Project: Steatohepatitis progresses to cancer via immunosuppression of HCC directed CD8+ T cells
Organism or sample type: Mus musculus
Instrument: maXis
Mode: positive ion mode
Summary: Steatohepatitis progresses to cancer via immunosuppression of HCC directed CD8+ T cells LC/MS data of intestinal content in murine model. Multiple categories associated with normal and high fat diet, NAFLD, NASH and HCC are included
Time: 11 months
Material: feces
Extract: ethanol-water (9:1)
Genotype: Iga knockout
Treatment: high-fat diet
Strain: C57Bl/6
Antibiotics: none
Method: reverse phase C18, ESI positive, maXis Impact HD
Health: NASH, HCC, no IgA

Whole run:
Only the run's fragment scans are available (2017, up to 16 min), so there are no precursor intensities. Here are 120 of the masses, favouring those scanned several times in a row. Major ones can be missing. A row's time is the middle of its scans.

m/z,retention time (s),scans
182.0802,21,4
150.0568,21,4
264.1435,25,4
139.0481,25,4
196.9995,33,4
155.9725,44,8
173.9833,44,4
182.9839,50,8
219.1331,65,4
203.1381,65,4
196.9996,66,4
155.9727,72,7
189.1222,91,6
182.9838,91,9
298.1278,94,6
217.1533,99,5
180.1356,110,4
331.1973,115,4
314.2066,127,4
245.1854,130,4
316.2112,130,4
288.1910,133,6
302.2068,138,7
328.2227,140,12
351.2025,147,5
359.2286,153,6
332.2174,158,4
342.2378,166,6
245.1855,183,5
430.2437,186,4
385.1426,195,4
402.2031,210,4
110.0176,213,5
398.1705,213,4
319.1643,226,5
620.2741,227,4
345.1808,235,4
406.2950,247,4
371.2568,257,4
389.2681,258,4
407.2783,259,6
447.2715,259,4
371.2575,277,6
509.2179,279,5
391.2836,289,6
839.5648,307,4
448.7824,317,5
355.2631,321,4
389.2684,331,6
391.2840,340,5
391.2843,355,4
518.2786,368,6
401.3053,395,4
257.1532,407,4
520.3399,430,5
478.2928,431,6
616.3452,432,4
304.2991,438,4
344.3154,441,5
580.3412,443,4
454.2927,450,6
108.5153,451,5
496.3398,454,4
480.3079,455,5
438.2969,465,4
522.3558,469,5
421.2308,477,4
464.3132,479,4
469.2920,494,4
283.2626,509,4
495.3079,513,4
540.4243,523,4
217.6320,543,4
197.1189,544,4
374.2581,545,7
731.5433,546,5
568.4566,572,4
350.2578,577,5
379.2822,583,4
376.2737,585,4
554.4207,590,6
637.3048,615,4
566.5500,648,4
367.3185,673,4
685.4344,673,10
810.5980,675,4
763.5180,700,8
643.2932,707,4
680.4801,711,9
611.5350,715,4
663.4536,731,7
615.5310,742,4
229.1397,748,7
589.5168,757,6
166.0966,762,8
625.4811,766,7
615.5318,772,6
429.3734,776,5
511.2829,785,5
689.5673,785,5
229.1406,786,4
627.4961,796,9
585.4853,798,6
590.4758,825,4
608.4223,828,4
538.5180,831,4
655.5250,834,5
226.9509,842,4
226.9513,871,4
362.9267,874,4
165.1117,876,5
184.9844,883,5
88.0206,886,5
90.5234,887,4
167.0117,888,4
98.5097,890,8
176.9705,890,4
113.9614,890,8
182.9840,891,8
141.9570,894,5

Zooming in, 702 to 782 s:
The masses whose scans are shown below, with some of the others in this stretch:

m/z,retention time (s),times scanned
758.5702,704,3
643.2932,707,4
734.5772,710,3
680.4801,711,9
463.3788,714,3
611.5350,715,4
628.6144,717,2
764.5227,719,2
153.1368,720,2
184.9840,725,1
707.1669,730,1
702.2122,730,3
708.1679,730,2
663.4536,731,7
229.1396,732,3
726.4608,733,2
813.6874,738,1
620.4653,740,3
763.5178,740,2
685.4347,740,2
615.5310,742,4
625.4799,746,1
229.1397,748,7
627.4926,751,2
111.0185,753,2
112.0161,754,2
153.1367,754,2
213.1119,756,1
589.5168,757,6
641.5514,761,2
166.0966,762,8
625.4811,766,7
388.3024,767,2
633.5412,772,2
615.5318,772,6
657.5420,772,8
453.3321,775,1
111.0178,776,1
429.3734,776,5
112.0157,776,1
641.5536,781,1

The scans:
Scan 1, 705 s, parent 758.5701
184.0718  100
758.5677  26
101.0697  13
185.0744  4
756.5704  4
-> Level 3: PC 34:2 | C42H80NO8P | [M+H]+.
Assigned peaks:
- 184.0718: C5H15NO4P+
- 758.5677: C42H81NO8P+ (precursor)

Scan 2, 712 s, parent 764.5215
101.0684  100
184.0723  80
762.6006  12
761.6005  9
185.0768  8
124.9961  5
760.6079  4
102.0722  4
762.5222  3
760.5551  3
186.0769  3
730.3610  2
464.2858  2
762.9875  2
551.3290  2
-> Ion formula C43H75NO8P+; adduct and structure open.

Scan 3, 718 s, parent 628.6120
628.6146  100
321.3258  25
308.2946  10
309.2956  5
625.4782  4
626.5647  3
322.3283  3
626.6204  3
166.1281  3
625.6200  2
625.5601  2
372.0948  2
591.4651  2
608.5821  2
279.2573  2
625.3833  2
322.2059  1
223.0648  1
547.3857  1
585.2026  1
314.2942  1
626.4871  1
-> Ion C41H78N3O+, likely [M]+ of C41H78N3O; structure open. Likely class: Fatty Acyls.
Chance of each structure for C41H78N3O [M]+:
- CCCCCCCCC=CCCCCCCCC(=O)NCC[N+]1(C)CCN=C1CCCCCCCC=CCCCCCCCC, p=48%
- CCCCCCCCCCCCCCCC=CC(=O)NCC[N+]1(C)CCN=C1C=CCCCCCCCCCCCCCCC, p=8%
- something else, p=44%
Assigned peaks:
- 308.2946: C20H38NO+
- 321.3258: C21H41N2+
- 628.6146: C41H78N3O+ (precursor)

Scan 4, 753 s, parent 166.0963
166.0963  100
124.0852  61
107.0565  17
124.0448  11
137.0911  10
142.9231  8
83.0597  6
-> Ion formula probably C8H12N3O+. A better scan would help confirm this.

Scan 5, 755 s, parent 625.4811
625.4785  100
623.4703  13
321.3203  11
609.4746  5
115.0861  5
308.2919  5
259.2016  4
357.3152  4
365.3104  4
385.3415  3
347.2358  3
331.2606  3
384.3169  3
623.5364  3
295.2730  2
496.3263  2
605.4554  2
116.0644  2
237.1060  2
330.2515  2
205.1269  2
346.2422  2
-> Ion formula probably C38H66NaO5+. This ion alone may not settle the call.

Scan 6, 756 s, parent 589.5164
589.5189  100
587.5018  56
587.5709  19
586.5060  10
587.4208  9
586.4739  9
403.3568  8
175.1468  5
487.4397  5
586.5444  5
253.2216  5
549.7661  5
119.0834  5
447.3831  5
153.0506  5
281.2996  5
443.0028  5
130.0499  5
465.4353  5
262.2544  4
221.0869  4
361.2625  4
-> Ion formula probably C38H69O4+.

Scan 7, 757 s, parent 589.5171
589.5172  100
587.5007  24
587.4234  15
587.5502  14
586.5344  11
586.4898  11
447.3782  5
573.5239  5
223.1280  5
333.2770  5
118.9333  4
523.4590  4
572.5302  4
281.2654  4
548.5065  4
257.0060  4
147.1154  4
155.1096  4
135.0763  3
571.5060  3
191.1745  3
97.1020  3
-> Ion formula probably C38H69O4+.

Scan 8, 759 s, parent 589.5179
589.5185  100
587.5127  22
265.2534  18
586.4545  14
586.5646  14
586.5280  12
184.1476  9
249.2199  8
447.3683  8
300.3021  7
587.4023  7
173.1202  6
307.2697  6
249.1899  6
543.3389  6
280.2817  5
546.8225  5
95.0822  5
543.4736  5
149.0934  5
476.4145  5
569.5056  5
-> Ion formula probably C38H69O4+. A better scan would help confirm this.

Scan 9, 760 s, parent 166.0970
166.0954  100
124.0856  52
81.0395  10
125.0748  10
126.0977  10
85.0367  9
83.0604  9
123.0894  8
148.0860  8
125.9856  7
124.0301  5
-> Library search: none. No formula scored well. Losses from the precursor: H2O to 148.0860, C2H2O to 124.0856. Small ions: 83.0604 C4H7N2+.

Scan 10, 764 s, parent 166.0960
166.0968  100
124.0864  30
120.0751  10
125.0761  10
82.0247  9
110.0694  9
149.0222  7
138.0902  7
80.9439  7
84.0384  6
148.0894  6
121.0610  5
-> Ion formula probably C8H12N3O+. A better scan would help confirm this.

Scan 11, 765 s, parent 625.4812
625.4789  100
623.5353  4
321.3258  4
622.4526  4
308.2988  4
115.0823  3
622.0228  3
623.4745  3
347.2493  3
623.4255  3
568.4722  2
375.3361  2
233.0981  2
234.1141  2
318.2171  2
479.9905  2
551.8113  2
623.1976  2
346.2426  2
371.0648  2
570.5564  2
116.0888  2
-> Ion formula probably C38H66NaO5+. This ion alone may not settle the call.

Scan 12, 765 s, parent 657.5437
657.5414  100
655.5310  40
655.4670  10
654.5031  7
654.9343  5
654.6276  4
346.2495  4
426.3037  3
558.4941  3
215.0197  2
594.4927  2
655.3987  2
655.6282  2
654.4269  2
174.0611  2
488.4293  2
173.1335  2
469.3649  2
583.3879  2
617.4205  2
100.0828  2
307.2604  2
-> Ion formula probably C40H74NaO5+. A better scan would help confirm this.

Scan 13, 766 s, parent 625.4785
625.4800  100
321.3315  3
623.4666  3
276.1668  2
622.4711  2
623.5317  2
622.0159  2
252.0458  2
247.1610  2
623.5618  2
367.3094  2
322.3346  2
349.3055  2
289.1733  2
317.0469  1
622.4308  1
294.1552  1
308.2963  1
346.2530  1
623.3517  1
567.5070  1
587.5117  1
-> Ion formula probably C38H66NaO5+. This ion alone may not settle the call.

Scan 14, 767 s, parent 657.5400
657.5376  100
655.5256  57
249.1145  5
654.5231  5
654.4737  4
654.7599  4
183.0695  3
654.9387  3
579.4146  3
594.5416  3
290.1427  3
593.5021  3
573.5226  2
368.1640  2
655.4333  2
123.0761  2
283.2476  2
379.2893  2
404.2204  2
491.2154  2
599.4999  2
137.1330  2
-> Ion formula probably C40H74NaO5+. A better scan would help confirm this.

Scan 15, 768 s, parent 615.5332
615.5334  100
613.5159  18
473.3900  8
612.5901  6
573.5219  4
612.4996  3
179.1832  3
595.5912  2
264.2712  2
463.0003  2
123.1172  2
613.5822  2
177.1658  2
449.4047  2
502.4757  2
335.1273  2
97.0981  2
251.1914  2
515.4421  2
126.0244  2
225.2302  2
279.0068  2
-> Ion formula probably C40H71O4+. A better scan would help confirm this.

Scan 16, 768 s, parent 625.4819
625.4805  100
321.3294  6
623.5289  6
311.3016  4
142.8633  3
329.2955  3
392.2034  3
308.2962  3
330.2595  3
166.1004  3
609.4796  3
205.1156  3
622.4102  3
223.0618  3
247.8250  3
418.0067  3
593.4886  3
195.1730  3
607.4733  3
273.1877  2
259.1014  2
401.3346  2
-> Ion formula probably C38H66NaO5+. This ion alone may not settle the call.

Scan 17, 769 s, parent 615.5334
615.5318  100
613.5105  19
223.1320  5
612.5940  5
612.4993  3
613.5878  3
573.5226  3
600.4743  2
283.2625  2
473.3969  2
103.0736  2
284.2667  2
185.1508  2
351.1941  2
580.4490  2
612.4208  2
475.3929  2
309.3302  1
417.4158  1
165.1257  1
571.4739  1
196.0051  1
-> Ion formula probably C40H71O4+. A better scan would help confirm this.

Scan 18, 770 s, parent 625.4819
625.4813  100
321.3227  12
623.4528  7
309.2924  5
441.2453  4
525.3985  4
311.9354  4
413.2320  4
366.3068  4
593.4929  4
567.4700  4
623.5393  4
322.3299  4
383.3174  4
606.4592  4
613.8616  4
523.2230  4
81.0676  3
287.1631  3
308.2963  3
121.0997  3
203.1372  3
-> Ion formula probably C38H66NaO5+. This ion alone may not settle the call.

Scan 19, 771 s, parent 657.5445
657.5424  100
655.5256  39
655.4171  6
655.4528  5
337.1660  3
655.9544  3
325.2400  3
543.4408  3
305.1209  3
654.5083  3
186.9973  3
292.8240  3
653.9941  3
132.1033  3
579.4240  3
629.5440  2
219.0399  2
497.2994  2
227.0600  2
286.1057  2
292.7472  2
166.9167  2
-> Ion formula probably C40H74NaO5+. A better scan would help confirm this.

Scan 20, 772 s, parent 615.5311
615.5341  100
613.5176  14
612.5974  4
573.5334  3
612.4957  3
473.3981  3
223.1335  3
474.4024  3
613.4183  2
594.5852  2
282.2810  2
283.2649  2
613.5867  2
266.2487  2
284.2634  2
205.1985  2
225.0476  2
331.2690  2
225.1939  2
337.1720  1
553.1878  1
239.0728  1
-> Ion formula probably C40H71O4+. A better scan would help confirm this.

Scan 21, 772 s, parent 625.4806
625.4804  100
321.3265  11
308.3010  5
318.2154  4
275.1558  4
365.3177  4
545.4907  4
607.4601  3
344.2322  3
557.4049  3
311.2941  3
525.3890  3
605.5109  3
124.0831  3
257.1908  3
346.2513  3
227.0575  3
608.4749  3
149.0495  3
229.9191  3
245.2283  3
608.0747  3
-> Ion formula probably C38H66NaO5+. This ion alone may not settle the call.

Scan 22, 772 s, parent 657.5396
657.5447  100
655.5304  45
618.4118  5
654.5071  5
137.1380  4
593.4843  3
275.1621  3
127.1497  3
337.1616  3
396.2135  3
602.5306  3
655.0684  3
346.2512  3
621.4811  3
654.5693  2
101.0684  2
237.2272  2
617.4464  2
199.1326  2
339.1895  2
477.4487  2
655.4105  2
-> Ion formula probably C40H74NaO5+. A better scan would help confirm this.

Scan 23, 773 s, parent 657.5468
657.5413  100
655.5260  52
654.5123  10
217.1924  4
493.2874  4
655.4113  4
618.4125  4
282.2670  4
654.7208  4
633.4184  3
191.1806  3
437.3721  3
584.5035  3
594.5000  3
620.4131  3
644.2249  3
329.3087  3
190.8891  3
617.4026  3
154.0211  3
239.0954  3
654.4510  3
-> Ion formula probably C40H74NaO5+. A better scan would help confirm this.

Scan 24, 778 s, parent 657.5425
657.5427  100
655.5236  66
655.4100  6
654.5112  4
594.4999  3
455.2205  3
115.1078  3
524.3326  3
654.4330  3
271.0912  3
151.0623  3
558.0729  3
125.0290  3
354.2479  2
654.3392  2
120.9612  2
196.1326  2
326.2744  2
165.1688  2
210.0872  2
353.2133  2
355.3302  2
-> Ion formula probably C40H74NaO5+. A better scan would help confirm this.

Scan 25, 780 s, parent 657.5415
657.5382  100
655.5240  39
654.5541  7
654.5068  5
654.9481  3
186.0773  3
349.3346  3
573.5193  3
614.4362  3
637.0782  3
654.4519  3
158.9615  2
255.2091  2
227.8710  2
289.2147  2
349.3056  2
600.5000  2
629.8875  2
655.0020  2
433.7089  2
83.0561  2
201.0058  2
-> Ion formula probably C40H74NaO5+. A better scan would help confirm this.

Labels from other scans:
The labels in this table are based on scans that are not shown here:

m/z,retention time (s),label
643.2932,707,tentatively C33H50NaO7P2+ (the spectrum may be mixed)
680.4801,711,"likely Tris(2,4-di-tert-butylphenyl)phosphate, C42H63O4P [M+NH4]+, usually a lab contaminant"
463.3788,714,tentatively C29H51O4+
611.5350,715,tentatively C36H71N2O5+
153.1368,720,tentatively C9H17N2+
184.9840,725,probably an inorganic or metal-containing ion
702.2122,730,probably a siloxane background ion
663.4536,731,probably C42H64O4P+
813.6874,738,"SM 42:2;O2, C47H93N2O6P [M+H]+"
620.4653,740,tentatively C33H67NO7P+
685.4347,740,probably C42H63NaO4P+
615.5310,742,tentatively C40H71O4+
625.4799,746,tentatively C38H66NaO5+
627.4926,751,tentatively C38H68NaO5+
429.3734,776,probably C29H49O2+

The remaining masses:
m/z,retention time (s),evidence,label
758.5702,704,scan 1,"PC 34:2, C42H80NO8P [M+H]+"
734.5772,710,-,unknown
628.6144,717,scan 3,probably C41H78N3O [M]+
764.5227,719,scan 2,probably C43H75NO8P+
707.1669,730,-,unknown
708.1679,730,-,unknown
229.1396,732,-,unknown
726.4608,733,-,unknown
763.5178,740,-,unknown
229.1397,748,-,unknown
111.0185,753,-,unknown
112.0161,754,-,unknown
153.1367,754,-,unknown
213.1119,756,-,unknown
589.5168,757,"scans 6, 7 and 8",tentatively C38H69O4+
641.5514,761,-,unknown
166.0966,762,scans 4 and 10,tentatively C8H12N3O+
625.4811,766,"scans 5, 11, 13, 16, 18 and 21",tentatively C38H66NaO5+
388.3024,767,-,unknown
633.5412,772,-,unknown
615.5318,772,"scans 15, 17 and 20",tentatively C40H71O4+
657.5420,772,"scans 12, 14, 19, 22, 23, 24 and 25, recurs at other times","tentatively C40H74NaO5+ (perhaps background, or a peak's tail)"
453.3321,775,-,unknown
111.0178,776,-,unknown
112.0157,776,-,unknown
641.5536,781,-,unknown